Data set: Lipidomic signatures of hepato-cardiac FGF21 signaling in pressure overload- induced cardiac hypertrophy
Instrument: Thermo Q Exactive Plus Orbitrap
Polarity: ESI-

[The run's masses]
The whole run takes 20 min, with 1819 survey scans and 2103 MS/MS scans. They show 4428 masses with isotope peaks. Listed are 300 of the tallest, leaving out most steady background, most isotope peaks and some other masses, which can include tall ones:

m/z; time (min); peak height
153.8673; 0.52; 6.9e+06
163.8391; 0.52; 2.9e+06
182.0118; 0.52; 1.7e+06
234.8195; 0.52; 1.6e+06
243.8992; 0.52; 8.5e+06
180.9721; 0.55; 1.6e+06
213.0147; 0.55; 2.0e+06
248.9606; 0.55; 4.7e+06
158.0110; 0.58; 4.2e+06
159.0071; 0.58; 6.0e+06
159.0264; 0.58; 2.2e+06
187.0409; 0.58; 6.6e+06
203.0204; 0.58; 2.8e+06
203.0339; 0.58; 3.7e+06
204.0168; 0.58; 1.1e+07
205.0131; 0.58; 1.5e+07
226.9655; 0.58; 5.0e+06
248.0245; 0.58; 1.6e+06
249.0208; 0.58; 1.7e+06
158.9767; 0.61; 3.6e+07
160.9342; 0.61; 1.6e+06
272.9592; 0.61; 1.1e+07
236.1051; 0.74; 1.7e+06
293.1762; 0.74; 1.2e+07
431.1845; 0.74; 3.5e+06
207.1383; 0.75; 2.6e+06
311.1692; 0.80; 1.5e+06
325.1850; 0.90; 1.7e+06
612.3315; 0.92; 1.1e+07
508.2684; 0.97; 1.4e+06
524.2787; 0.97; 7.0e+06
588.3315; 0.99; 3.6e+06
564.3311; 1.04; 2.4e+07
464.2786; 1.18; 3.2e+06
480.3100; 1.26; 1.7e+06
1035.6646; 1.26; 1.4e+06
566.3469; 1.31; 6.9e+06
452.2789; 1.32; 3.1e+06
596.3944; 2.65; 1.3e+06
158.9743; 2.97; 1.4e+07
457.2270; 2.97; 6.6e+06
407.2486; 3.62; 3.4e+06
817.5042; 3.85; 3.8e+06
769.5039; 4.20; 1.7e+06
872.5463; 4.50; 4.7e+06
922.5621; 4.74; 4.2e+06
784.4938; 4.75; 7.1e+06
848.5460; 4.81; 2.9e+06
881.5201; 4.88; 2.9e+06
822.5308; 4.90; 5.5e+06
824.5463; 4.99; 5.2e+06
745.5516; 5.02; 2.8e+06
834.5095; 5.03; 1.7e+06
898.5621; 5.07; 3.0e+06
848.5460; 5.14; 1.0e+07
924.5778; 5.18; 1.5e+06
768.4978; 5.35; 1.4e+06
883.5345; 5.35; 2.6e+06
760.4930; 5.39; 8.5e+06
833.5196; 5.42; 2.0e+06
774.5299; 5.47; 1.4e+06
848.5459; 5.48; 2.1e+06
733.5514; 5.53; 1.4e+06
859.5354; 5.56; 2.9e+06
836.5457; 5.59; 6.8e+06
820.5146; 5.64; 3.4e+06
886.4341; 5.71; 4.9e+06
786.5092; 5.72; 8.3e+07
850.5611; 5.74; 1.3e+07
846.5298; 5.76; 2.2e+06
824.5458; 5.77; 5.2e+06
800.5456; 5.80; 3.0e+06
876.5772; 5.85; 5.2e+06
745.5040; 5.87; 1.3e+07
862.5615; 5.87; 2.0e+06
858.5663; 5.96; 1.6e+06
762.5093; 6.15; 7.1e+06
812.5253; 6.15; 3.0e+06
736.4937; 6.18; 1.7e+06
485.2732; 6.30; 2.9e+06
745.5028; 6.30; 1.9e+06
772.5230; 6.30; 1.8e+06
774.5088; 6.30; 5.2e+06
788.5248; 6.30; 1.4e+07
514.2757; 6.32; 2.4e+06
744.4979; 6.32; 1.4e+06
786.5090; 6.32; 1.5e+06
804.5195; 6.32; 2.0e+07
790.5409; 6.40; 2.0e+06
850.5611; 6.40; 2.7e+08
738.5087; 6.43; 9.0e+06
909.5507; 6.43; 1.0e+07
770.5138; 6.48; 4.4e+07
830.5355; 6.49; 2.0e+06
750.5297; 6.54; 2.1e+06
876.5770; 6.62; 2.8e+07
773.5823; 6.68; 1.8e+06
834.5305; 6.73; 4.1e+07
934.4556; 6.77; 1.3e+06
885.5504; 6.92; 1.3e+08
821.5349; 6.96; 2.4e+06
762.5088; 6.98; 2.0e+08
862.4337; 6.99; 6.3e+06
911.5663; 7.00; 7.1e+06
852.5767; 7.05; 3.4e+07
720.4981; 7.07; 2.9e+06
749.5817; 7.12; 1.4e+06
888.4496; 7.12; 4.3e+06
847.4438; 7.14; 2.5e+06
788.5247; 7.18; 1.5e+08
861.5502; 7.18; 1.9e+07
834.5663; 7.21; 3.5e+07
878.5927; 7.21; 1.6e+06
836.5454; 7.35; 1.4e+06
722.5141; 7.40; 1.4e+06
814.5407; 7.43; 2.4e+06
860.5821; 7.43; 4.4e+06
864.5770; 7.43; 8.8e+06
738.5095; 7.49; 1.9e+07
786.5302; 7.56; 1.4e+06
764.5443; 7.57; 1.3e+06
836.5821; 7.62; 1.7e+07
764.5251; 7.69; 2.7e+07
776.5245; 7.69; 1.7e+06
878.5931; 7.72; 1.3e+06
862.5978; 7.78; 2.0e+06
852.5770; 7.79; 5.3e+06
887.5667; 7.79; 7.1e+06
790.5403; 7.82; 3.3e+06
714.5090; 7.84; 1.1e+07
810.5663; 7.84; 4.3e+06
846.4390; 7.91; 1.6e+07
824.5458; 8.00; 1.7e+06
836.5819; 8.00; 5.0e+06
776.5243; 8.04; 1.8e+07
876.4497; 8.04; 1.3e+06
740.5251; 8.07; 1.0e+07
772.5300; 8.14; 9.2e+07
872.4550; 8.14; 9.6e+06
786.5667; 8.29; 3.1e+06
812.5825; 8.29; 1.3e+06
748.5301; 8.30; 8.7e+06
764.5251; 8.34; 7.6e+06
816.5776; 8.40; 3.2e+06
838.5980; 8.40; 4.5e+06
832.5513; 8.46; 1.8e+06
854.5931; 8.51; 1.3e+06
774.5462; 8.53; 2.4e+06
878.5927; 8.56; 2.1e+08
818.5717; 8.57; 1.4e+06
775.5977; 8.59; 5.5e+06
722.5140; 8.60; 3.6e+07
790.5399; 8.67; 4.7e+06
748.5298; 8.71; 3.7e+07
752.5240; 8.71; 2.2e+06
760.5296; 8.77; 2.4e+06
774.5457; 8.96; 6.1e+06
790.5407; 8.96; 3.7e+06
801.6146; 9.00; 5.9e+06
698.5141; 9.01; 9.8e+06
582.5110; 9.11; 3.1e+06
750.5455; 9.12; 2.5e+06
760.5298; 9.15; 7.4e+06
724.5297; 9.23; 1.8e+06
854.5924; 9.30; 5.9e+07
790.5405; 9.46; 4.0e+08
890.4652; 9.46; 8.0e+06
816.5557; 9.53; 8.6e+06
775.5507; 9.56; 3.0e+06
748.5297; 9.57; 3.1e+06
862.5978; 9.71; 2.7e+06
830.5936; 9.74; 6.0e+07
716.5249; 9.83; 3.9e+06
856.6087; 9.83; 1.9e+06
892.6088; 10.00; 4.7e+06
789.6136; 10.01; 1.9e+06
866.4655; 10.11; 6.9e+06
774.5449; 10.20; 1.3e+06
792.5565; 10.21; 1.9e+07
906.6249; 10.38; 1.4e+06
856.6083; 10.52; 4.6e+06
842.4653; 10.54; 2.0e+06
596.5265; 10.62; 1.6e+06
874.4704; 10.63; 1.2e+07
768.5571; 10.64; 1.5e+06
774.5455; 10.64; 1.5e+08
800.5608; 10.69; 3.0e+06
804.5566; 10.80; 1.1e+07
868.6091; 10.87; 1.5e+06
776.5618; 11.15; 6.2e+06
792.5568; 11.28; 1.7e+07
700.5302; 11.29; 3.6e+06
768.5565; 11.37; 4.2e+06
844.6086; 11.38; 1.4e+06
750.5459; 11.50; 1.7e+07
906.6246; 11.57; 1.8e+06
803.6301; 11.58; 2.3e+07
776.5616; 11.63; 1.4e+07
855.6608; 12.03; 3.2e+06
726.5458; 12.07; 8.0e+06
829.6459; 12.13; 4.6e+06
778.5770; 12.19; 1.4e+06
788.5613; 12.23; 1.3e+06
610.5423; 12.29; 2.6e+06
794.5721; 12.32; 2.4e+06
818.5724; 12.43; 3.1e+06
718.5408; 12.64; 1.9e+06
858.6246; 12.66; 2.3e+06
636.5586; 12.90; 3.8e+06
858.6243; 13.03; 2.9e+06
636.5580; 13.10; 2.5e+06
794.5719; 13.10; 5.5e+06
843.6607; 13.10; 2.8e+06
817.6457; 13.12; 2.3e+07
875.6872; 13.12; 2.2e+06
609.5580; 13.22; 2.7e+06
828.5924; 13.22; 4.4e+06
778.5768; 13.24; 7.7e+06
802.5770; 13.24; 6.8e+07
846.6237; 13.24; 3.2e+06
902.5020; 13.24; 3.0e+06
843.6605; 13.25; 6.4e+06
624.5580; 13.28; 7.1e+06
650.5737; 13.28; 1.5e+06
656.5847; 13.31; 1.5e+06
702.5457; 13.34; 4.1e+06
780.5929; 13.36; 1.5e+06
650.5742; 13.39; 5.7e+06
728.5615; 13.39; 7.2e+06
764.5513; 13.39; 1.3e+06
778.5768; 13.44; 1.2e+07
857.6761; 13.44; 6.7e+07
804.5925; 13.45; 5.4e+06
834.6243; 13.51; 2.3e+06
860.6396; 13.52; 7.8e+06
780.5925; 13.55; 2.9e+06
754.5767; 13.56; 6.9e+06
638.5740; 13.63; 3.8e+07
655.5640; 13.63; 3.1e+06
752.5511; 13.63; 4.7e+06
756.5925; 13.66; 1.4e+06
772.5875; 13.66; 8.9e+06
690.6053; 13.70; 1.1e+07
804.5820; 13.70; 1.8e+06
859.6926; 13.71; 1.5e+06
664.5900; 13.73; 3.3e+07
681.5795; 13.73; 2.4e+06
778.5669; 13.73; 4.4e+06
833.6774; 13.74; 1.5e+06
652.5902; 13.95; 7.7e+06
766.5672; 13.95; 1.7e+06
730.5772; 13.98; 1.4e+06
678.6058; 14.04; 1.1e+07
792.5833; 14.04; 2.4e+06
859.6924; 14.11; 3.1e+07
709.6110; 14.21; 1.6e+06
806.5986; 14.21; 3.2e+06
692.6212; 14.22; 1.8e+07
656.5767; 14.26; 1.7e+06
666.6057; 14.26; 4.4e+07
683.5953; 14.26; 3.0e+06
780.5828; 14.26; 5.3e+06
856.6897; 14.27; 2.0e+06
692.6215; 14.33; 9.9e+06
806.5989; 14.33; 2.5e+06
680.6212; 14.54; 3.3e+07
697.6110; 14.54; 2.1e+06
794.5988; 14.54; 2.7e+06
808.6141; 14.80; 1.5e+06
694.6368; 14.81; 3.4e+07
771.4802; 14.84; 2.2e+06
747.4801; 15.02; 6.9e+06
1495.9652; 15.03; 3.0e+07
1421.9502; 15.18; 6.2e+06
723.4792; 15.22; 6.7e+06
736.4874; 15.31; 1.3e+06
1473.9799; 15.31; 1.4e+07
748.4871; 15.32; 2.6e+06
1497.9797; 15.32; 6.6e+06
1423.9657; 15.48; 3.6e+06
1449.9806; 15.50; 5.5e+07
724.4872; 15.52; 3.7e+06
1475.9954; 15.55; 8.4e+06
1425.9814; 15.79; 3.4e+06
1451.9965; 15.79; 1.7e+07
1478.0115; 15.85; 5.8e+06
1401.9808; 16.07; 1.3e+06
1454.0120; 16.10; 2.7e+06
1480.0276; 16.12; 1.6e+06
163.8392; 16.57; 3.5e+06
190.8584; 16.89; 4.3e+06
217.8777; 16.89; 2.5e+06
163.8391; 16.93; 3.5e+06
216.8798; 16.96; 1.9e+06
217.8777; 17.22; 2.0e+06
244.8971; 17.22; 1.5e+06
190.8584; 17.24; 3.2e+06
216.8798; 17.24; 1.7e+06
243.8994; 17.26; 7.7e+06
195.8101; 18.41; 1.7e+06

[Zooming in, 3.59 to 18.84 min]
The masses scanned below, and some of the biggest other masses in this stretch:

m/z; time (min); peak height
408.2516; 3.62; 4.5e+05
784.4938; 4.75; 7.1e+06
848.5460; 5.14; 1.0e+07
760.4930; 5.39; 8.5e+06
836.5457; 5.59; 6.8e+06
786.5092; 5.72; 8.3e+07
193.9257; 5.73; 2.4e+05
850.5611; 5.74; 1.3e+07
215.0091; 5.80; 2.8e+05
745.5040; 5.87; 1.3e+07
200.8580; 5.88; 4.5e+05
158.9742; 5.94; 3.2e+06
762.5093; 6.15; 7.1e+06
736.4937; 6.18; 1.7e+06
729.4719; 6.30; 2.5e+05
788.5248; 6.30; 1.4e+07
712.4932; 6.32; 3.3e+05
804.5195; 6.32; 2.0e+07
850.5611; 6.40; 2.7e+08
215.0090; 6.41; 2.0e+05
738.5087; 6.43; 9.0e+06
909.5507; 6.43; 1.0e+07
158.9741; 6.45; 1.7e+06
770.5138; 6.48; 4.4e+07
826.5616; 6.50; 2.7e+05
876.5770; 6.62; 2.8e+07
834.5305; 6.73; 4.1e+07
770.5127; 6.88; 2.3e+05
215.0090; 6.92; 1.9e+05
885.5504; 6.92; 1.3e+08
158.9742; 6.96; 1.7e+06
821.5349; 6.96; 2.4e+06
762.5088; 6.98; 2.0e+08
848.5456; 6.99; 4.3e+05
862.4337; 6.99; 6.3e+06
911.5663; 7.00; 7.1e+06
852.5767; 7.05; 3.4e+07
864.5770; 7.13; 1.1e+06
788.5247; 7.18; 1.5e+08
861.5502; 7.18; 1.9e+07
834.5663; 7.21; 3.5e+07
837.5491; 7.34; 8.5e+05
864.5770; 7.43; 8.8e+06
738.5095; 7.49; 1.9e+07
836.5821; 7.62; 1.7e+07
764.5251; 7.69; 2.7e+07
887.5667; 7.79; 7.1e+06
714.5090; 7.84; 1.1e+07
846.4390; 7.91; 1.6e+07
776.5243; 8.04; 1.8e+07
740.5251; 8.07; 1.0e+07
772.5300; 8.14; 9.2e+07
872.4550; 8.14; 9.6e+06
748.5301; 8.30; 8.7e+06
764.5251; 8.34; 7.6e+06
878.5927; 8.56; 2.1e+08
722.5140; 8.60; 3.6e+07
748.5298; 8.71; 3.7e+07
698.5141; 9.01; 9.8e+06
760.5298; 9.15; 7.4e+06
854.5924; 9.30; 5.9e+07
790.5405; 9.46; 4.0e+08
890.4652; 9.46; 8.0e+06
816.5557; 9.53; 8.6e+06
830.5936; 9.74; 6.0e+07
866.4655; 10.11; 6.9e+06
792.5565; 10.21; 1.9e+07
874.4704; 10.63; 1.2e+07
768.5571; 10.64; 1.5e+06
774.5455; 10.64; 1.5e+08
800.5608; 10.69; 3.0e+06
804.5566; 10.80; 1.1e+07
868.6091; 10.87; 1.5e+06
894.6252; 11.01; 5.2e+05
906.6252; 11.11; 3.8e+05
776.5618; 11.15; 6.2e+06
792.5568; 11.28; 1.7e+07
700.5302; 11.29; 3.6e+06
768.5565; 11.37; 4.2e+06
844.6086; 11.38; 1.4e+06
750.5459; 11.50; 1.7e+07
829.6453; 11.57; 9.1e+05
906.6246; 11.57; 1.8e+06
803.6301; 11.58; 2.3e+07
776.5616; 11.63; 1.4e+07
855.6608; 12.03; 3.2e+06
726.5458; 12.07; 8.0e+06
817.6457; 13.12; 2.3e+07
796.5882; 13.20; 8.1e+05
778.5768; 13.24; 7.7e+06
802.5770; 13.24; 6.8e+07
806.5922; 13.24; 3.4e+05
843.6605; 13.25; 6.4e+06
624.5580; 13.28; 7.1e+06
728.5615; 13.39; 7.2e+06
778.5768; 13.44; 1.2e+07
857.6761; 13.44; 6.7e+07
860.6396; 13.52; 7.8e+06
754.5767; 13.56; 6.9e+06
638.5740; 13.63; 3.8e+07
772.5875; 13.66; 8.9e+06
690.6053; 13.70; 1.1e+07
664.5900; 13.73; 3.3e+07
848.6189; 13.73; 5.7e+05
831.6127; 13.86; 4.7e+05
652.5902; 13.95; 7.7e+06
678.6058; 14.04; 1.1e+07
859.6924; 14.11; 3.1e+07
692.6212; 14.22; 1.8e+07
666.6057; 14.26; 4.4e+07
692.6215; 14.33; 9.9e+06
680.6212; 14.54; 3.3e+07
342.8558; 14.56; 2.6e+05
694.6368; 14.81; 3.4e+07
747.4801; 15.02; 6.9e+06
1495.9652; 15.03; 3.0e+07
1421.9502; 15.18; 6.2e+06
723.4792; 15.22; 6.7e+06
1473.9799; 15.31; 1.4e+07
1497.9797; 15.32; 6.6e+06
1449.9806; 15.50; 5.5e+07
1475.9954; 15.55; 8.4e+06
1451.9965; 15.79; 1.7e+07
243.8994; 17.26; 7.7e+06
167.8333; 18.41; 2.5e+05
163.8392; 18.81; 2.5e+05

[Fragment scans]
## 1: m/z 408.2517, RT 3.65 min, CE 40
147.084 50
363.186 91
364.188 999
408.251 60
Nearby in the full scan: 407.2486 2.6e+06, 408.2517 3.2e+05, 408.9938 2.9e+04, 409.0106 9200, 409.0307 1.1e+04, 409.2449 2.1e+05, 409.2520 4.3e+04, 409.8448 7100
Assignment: Formula candidates: C21H34N3O5- 0.11. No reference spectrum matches.

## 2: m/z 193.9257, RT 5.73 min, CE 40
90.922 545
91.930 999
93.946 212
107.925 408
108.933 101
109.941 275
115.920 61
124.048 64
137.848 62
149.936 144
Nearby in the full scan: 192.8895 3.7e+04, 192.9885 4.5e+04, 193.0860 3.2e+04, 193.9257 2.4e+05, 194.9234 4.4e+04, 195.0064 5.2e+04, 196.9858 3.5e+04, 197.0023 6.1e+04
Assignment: Reads as inorganic or metal-containing ion. (p = 0.80)

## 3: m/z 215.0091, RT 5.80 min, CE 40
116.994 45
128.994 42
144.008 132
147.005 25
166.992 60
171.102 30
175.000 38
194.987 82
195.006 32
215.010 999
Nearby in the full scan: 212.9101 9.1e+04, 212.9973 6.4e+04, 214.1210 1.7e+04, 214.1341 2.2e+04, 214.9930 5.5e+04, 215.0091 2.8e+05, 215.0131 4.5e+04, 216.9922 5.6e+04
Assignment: No confident formula. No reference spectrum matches.

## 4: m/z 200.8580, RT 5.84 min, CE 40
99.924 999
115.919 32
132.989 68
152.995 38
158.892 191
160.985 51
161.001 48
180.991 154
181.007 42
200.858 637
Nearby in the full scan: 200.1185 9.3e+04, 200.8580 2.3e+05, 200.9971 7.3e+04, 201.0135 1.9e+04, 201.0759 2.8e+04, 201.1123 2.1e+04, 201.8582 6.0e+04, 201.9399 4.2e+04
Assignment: Reads as inorganic or metal-containing ion. (p = 0.80)

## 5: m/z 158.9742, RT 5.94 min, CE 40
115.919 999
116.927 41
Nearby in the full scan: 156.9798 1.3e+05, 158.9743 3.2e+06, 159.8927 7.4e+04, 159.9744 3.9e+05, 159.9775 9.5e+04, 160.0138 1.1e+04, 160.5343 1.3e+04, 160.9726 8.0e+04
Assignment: Reads as inorganic or metal-containing ion. (p = 0.80)

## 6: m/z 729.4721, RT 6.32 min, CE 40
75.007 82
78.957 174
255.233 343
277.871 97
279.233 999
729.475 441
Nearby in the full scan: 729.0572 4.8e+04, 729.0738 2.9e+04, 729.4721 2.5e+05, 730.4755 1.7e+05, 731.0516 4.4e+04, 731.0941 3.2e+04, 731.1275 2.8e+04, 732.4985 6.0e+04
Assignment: Best ion formula, uncertain: C39H70O10P-.
Peaks: 255.233 C16H31O2-; 279.233 C18H31O2-; 729.475 C39H70O10P- precursor

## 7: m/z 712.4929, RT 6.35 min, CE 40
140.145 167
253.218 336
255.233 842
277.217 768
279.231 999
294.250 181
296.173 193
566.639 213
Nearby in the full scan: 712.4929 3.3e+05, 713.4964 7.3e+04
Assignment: Ion formula C39H71NO8P-; adduct and structure open. (p = 1.00). Likely class: Glycerophospholipids.
Peaks: 140.145 C9H18N-; 253.218 C16H29O2-; 255.233 C16H31O2-; 277.217 C18H29O2-

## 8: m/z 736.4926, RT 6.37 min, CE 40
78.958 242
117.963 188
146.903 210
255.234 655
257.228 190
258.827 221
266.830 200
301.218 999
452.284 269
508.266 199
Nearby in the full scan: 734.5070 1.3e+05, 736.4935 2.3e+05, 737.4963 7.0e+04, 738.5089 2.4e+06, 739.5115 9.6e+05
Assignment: Ion formula C41H71NO8P-; adduct and structure open. This scan alone may not settle the call.

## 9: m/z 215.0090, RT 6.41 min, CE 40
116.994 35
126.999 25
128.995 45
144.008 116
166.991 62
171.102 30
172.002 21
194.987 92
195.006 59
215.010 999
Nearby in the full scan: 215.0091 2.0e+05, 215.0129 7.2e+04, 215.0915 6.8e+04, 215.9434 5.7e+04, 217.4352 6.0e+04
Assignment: Mass differences fit HNCO to 172.002. No confident formula. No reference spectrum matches.

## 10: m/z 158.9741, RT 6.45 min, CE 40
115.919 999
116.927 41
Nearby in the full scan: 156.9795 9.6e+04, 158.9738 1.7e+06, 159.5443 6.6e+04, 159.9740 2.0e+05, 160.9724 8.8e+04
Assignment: Reads as inorganic or metal-containing ion. (p = 0.80)

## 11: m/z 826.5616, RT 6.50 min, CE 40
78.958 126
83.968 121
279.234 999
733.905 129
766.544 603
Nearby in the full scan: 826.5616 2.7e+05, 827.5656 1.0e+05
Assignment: Likely the lipid PC 36:4 (C44H80NO8P, [M+HCOO]-). (p = 0.82)

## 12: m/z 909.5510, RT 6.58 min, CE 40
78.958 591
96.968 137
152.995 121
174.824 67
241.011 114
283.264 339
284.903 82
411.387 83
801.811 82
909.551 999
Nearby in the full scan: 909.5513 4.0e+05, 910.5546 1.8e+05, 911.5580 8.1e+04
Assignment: Best ion formula, uncertain: C49H82O13P-. This scan alone may not settle the call.

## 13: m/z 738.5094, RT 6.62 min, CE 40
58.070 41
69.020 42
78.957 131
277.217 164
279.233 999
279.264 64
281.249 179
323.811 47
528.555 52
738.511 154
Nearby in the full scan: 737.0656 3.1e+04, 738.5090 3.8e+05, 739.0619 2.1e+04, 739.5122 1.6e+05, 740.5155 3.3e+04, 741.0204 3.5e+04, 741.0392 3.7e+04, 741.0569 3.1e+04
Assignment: Likely formula C41H74NO8P ([M-H]-, ion C41H73NO8P-). (p = 0.93). Likely class: Glycerophospholipids.
Peaks: 277.217 C18H29O2-; 279.233 C18H31O2-; 281.249 C18H33O2-; 738.511 C41H73NO8P- precursor

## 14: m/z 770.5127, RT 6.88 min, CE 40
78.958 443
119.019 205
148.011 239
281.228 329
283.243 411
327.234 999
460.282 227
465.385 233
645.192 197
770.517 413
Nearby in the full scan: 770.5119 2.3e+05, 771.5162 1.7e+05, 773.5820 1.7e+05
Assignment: Likely the lipid PE O-40:9 (C45H74NO7P, [M-H]-). (p = 0.73).
Peaks: 281.228 C21H29-; 283.243 C21H31-; 327.234 C22H31O2-; 460.282 C23H43NO6P-; 770.517 C45H73NO7P- precursor

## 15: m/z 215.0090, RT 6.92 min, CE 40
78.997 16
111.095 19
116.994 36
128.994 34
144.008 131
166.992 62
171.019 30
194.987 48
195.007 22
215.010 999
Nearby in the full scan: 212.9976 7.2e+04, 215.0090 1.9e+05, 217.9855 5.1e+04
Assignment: Reads as metal adduct ion. (p = 0.53)

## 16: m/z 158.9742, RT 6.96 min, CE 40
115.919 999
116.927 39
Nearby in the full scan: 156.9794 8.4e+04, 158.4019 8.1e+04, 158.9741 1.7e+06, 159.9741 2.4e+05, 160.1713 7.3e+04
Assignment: Reads as inorganic or metal-containing ion. (p = 0.80)

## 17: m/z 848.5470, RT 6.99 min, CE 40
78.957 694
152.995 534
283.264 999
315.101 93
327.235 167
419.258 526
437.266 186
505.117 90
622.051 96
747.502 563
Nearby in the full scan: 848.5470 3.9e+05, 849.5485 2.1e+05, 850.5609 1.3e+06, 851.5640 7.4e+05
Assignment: Likely formula C47H80NO10P ([M-H]-, ion C47H79NO10P-).

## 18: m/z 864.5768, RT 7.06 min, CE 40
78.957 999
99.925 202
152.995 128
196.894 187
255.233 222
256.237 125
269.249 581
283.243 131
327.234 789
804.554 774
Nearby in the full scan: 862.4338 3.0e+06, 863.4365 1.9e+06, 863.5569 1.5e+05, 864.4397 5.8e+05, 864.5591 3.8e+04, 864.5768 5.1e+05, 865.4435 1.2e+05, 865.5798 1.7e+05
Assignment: Ion formula C48H83NO10P-; adduct and structure open. (p = 0.99) Likely class: Glycerophospholipids. The spectrum may be mixed.
Peaks: 152.995 C3H6O5P-; 255.233 C16H31O2-; 269.249 C17H33O2-; 283.243 C21H31-; 804.554 C46H79NO8P-

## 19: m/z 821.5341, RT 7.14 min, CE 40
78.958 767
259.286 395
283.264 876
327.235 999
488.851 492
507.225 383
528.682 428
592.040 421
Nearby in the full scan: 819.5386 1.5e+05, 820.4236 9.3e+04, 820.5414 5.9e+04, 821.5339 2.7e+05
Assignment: Ion formula C46H78O10P-; adduct and structure open.

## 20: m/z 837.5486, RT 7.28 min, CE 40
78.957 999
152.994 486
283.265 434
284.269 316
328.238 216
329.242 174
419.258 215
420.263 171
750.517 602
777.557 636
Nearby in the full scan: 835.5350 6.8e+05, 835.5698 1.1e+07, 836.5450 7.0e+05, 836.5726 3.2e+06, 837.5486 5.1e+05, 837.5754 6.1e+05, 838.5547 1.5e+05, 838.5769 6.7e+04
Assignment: Ion formula C46H79NO10P-; adduct and structure open. What was isolated is the M+1 isotope of that ion. The spectrum may be mixed.

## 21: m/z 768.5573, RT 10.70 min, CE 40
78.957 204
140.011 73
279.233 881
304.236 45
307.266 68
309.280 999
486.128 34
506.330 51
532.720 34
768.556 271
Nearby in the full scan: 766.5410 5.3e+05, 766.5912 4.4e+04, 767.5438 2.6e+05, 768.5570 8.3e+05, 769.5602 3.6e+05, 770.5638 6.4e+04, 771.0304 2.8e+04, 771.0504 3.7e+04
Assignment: Level 3: PE 18:2_20:1 | C43H80NO8P | [M-H]-.
Peaks: 140.011 C2H7NO4P-; 279.233 C18H31O2-; 309.280 C20H37O2-; 768.556 C43H79NO8P- precursor

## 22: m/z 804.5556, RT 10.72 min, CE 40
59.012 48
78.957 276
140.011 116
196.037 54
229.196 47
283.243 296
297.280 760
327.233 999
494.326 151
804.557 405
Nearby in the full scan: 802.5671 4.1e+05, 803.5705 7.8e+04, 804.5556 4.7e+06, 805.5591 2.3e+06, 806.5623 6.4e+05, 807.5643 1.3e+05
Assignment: Lipid: PE 19:0_22:6 (C46H80NO8P, [M-H]-).
Peaks: 140.011 C2H7NO4P-; 196.037 C5H11NO5P-; 229.196 C17H25-; 283.243 C21H31-; 297.280 C19H37O2-; 327.233 C22H31O2-; 804.557 C46H79NO8P- precursor

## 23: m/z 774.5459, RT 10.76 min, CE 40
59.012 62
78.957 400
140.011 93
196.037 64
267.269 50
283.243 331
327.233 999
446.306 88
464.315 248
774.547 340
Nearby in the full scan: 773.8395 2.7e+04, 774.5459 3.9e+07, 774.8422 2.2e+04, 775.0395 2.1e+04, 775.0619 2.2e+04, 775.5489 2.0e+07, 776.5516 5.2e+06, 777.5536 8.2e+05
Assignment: Ion formula C45H77NO7P-; adduct and structure open. (p = 1.00). Likely class: Glycerophospholipids.
Peaks: 196.037 C5H11NO5P-; 267.269 C18H35O-; 283.243 C21H31-; 327.233 C22H31O2-; 464.315 C23H47NO6P-; 774.547 C45H77NO7P- precursor

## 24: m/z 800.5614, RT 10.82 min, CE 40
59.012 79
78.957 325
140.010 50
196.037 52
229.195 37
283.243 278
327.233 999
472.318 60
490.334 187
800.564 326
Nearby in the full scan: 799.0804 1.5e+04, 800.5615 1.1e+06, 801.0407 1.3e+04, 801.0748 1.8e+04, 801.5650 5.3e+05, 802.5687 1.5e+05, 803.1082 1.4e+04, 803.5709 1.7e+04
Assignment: [M-H]- of PE O-42:8, C47H80NO7P. (p = 0.99).
Peaks: 283.243 C21H31-; 327.233 C22H31O2-; 472.318 C25H47NO5P-; 490.334 C32H44NO3-; 800.564 C47H79NO7P- precursor

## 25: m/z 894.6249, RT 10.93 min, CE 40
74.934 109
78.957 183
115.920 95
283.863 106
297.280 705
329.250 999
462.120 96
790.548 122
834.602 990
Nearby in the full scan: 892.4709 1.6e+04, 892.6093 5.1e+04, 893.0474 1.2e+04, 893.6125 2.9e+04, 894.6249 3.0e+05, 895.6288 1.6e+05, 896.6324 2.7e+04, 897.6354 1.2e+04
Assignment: [M+HCOO]- of PC 19:0_22:5, C49H88NO8P (rule-based lipid annotation).
Peaks: 297.280 C19H37O2-; 834.602 C48H85NO8P-

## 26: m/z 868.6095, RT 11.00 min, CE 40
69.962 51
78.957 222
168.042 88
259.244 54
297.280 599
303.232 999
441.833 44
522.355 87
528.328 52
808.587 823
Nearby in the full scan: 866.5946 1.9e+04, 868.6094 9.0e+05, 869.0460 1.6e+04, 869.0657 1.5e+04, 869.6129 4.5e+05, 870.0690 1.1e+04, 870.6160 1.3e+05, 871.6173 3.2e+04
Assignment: Lipid: PC 19:0_20:4 (C47H86NO8P, [M+HCOO]-).
Peaks: 168.042 C4H11NO4P-; 297.280 C19H37O2-; 303.232 C20H31O2-; 522.355 C26H53NO7P-; 808.587 C46H83NO8P-

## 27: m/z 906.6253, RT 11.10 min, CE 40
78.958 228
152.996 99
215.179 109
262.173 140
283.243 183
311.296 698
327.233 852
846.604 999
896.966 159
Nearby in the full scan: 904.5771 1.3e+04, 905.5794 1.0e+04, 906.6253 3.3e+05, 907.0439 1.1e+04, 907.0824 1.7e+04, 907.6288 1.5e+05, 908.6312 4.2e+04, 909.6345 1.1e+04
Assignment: Level 3: PC 20:0_22:6 | C50H88NO8P | [M+HCOO]-. Chain lengths come from the fragments; sn-positions and double-bond positions are open.
Peaks: 152.996 C3H6O5P-; 215.179 C16H23-; 283.243 C21H31-; 311.296 C20H39O2-; 327.233 C22H31O2-

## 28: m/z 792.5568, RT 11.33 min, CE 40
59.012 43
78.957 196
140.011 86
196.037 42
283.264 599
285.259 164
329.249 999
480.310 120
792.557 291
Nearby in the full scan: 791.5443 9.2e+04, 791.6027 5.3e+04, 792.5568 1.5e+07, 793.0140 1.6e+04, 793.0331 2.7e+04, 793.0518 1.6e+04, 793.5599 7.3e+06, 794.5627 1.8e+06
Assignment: Lipid: PE 18:0_22:5 (C45H80NO8P, [M-H]-).
Peaks: 140.011 C2H7NO4P-; 196.037 C5H11NO5P-; 283.264 C18H35O2-; 285.259 C21H33-; 329.249 C22H33O2-; 480.310 C23H47NO7P-; 792.557 C45H79NO8P- precursor

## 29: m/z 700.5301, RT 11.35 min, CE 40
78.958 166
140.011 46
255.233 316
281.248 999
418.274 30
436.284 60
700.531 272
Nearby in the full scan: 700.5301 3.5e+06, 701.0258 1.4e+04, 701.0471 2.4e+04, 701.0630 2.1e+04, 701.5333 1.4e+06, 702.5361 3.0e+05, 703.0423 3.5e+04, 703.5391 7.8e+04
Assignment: Likely formula C39H76NO7P ([M-H]-, ion C39H75NO7P-). (p = 0.99). Likely class: Glycerophospholipids.
Peaks: 255.233 C16H31O2-; 281.248 C18H33O2-; 436.284 C21H43NO6P-; 700.531 C39H75NO7P- precursor

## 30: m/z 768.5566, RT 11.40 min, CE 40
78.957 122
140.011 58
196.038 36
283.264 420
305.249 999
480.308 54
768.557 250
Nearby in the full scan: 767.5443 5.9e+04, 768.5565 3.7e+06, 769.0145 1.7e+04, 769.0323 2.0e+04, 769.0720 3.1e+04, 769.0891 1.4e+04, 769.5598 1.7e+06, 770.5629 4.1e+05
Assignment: Lipid: PE 18:0_20:3 (C43H80NO8P, [M-H]-).
Peaks: 283.264 C18H35O2-; 305.249 C20H33O2-; 480.308 C23H47NO7P-; 768.557 C43H79NO8P- precursor

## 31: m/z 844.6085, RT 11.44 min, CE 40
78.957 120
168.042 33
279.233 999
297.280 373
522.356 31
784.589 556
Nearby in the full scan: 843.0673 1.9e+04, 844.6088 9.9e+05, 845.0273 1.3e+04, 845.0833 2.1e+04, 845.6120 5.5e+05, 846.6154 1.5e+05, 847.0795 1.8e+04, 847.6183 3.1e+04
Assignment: PC 18:2_19:0, C45H86NO8P, [M+HCOO]-; phosphatidylcholine by its class-specific fragments.
Peaks: 279.233 C18H31O2-; 297.280 C19H37O2-

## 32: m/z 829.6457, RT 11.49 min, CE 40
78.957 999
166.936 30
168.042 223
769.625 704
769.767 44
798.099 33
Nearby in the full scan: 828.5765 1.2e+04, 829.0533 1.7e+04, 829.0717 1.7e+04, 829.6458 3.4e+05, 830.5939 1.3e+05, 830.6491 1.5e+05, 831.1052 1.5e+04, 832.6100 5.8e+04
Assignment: [M+HCOO]- of SM 40:2;O2, C45H89N2O6P (rule-based lipid annotation).
Peaks: 168.042 C4H11NO4P-

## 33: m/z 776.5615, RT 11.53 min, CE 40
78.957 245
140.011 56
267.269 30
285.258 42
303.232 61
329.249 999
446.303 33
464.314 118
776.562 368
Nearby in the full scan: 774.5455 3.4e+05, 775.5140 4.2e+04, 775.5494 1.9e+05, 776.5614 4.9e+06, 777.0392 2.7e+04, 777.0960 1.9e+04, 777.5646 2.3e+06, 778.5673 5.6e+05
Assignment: Likely formula C45H80NO7P ([M-H]-, ion C45H79NO7P-). (p = 1.00). Likely class: Glycerophospholipids.
Peaks: 140.011 C2H7NO4P-; 285.258 C21H33-; 303.232 C20H31O2-; 329.249 C22H33O2-; 464.314 C23H47NO6P-; 776.562 C45H79NO7P- precursor

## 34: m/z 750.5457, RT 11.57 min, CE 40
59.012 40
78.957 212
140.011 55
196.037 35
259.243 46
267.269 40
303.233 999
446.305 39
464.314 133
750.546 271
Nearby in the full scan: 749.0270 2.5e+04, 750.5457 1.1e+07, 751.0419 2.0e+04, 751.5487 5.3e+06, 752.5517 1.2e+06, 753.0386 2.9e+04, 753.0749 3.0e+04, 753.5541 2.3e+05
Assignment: Likely formula C43H78NO7P ([M-H]-, ion C43H77NO7P-). (p = 1.00). Likely class: Glycerophospholipids.
Peaks: 259.243 C19H31-; 267.269 C18H35O-; 303.233 C20H31O2-; 464.314 C23H47NO6P-; 750.546 C43H77NO7P- precursor

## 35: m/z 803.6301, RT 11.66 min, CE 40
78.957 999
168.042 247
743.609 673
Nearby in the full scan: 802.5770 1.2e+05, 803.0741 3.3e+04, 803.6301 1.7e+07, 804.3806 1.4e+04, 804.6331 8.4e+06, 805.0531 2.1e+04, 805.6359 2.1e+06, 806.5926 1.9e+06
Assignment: sphingomyelin; SM 38:1;O2; C43H87N2O6P; [M+HCOO]-. Sum composition; the individual chains are not resolved.
Peaks: 168.042 C4H11NO4P-

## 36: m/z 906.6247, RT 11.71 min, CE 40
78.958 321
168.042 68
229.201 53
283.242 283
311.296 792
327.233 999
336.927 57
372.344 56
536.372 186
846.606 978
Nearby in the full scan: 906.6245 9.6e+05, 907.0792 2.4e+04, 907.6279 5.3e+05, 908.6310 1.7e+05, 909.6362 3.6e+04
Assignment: The fragments point to phosphatidylcholine: PC 20:0_22:6, C50H88NO8P, [M+HCOO]-.
Peaks: 283.242 C21H31-; 311.296 C20H39O2-; 327.233 C22H31O2-; 536.372 C27H55NO7P-

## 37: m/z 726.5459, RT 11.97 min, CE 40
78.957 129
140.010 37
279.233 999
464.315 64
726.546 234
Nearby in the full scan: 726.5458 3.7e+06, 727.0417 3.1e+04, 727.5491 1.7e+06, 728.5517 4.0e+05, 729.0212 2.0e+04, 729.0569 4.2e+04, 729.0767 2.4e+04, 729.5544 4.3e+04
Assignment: Likely formula C41H78NO7P ([M-H]-, ion C41H77NO7P-). (p = 0.99). Likely class: Glycerophospholipids.
Peaks: 279.233 C18H31O2-; 464.315 C23H47NO6P-; 726.546 C41H77NO7P- precursor

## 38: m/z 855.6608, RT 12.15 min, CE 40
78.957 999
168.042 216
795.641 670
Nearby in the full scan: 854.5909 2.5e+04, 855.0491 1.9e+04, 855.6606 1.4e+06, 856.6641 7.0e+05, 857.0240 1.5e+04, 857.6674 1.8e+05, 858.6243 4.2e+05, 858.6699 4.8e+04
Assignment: Fragments are those of a sphingomyelin. Mass fits SM 42:3;O2, C47H91N2O6P, as [M+HCOO]-.
Peaks: 168.042 C4H11NO4P-

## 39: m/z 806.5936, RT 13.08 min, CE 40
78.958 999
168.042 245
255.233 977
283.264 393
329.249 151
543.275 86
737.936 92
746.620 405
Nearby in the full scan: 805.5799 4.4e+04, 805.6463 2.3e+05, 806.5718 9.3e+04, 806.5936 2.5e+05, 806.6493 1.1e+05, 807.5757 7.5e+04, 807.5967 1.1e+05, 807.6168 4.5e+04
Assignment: Best ion formula, uncertain: C43H85NO10P-. (p = 0.83). Likely class: Glycerophospholipids.
Peaks: 168.042 C8H8O4-•; 255.233 C16H31O2-; 283.264 C18H35O2-; 329.249 C22H33O2-

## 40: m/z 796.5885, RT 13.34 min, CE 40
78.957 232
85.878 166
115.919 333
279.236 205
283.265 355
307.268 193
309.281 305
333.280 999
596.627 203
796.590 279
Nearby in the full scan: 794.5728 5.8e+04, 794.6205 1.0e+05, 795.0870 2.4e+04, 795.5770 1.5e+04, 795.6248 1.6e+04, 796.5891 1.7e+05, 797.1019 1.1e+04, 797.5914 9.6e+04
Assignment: Likely formula C45H84NO8P ([M-H]-, ion C45H83NO8P-).

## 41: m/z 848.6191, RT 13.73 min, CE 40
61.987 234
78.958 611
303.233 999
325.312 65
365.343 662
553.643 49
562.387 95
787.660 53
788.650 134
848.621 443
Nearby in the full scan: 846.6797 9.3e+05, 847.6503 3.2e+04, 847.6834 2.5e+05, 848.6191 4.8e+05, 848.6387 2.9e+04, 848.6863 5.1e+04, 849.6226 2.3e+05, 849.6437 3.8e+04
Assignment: Ion formula C49H87NO8P-; adduct and structure open.

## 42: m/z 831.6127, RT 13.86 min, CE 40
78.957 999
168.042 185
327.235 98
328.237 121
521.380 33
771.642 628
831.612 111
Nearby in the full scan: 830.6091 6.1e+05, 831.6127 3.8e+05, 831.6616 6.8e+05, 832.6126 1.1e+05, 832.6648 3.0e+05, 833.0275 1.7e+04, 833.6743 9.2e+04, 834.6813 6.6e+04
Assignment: Ion formula C49H85NO7P-; adduct and structure open. What was isolated is the M+1 isotope of that ion. The spectrum may be mixed.

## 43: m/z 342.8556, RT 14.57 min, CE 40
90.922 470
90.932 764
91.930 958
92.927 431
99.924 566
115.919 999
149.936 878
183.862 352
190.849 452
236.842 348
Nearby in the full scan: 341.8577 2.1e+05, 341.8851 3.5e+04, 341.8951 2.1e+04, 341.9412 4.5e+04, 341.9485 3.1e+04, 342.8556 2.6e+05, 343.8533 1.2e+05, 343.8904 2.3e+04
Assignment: Reads as inorganic or metal-containing ion. (p = 0.80)

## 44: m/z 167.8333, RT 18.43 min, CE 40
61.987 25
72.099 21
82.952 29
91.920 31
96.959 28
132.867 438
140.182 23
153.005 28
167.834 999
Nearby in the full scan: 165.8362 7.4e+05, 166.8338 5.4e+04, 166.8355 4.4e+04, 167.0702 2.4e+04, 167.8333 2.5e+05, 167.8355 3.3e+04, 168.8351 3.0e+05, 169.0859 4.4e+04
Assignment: Reads as inorganic or metal-containing ion. (p = 0.80)

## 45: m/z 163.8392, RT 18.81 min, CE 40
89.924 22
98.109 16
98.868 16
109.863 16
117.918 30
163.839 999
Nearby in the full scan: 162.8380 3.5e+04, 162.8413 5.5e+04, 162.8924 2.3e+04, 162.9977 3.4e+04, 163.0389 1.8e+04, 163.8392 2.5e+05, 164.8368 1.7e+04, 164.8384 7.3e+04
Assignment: Reads as inorganic or metal-containing ion. (p = 0.65)

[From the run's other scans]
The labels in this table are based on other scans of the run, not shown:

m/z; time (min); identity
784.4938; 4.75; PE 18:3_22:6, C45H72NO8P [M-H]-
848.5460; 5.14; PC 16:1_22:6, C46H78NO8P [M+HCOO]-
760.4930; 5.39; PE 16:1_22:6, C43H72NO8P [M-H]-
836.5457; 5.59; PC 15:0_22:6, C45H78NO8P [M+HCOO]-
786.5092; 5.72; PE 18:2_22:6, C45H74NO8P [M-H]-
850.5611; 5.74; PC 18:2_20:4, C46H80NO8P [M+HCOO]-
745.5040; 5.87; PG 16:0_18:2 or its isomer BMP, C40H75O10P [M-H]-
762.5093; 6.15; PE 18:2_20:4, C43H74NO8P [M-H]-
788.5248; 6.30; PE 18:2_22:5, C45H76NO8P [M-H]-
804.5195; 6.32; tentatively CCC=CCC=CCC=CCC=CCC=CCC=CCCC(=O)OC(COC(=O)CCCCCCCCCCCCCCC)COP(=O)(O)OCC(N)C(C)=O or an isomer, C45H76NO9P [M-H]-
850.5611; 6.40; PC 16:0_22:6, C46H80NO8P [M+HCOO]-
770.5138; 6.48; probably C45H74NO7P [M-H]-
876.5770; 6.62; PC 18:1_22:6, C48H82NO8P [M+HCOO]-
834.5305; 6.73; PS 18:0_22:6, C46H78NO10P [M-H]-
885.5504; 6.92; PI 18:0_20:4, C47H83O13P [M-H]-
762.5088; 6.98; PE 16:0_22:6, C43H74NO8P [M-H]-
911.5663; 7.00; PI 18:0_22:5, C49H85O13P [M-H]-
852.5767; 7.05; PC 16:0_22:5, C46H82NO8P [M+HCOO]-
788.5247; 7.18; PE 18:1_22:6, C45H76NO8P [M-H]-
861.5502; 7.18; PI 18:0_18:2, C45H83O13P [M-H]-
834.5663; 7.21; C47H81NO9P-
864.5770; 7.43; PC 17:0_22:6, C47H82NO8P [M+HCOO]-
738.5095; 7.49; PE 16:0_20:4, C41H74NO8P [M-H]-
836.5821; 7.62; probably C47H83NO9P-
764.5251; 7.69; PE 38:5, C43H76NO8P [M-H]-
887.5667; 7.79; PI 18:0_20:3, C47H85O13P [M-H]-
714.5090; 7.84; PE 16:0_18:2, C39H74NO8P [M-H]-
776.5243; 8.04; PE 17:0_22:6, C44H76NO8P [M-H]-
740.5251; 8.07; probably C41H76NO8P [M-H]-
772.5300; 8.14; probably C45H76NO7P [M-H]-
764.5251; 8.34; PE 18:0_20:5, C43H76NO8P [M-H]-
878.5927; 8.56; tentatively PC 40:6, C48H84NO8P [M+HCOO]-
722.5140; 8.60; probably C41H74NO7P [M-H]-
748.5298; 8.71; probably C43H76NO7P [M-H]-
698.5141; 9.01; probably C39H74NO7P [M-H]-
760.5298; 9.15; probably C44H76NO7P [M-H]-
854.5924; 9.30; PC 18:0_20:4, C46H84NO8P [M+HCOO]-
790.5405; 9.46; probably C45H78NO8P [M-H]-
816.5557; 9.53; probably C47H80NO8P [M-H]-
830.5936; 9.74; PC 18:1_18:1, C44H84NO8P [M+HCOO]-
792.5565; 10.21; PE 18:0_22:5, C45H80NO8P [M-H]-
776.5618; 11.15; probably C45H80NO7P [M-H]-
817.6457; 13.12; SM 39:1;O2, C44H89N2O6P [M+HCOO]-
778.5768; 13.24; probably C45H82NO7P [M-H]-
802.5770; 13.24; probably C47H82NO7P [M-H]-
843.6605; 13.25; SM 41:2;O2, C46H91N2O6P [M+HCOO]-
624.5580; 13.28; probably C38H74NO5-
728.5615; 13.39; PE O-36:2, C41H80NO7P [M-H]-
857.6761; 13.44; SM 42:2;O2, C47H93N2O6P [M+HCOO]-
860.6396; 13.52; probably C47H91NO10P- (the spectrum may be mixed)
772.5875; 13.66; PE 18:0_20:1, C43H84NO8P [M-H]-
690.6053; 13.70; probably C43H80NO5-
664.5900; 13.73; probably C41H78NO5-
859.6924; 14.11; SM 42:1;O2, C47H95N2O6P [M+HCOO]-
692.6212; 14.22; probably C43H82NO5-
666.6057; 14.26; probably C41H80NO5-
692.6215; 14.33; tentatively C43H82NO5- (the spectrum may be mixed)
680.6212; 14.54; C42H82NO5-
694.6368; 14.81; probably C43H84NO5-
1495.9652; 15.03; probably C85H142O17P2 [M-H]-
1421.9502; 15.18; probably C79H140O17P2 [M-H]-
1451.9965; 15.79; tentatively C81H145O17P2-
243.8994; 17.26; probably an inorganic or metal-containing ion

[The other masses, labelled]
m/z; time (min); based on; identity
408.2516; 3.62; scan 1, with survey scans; probably an isotope peak of 407.2486
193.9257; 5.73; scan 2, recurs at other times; probably an inorganic or metal-containing ion (perhaps background, or a peak's tail)
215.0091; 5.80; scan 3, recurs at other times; unlabelled (perhaps background, or a peak's tail)
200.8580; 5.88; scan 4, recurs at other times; probably an inorganic or metal-containing ion (perhaps background, or a peak's tail)
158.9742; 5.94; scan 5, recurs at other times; probably an inorganic or metal-containing ion (perhaps background, or a peak's tail)
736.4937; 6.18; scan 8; probably C41H71NO8P-
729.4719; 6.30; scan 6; tentatively C39H70O10P-
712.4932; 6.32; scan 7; C39H71NO8P-
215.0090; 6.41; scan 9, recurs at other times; unlabelled (perhaps background, or a peak's tail)
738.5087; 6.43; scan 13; probably C41H74NO8P [M-H]-
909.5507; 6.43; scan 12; tentatively C49H82O13P-
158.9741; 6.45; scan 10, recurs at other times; probably an inorganic or metal-containing ion (perhaps background, or a peak's tail)
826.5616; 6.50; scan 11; likely PC 36:4, C44H80NO8P [M+HCOO]-
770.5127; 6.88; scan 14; likely PE O-40:9, C45H74NO7P [M-H]-
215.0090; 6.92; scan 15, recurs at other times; probably a metal adduct ion (perhaps background, or a peak's tail)
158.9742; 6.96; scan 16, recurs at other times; probably an inorganic or metal-containing ion (perhaps background, or a peak's tail)
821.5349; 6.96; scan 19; probably C46H78O10P-
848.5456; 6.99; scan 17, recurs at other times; probably C47H80NO10P [M-H]- (perhaps background, or a peak's tail)
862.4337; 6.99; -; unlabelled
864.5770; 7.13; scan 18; C48H83NO10P- (the spectrum may be mixed)
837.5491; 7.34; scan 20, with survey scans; probably an isotope peak of 836.5454
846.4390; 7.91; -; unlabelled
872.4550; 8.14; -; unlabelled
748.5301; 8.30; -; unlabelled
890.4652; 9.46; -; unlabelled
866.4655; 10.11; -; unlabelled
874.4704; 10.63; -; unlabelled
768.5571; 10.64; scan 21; PE 18:2_20:1, C43H80NO8P [M-H]-
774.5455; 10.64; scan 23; C45H77NO7P-
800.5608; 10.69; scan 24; PE O-42:8, C47H80NO7P [M-H]-
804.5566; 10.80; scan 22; PE 19:0_22:6, C46H80NO8P [M-H]-
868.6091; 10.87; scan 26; PC 19:0_20:4, C47H86NO8P [M+HCOO]-
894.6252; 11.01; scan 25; PC 19:0_22:5, C49H88NO8P [M+HCOO]-
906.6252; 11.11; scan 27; PC 20:0_22:6, C50H88NO8P [M+HCOO]-
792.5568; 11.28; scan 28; PE 18:0_22:5, C45H80NO8P [M-H]-
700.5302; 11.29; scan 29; probably C39H76NO7P [M-H]-
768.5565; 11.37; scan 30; PE 18:0_20:3, C43H80NO8P [M-H]-
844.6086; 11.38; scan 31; PC 18:2_19:0, C45H86NO8P [M+HCOO]-
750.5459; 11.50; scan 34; probably C43H78NO7P [M-H]-
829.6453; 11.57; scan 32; SM 40:2;O2, C45H89N2O6P [M+HCOO]-
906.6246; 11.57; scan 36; PC 20:0_22:6, C50H88NO8P [M+HCOO]-
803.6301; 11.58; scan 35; SM 38:1;O2, C43H87N2O6P [M+HCOO]-
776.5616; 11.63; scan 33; probably C45H80NO7P [M-H]-
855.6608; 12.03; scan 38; SM 42:3;O2, C47H91N2O6P [M+HCOO]-
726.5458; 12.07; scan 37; probably C41H78NO7P [M-H]-
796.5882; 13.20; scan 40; probably C45H84NO8P [M-H]-
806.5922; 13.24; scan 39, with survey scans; probably an isotope peak of 802.5770, and not the ion that its scan alone suggests
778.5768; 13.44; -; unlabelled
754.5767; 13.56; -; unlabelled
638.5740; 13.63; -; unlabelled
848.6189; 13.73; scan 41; probably C49H87NO8P-
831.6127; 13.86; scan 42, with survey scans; probably an isotope peak of 830.6090
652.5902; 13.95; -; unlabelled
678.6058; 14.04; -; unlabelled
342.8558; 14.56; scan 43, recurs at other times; probably an inorganic or metal-containing ion (perhaps background, or a peak's tail)
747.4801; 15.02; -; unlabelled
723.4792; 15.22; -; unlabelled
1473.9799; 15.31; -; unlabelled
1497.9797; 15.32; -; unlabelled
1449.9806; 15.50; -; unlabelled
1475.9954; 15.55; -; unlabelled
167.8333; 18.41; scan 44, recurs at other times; probably an inorganic or metal-containing ion (perhaps background, or a peak's tail)
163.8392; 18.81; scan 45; probably an inorganic or metal-containing ion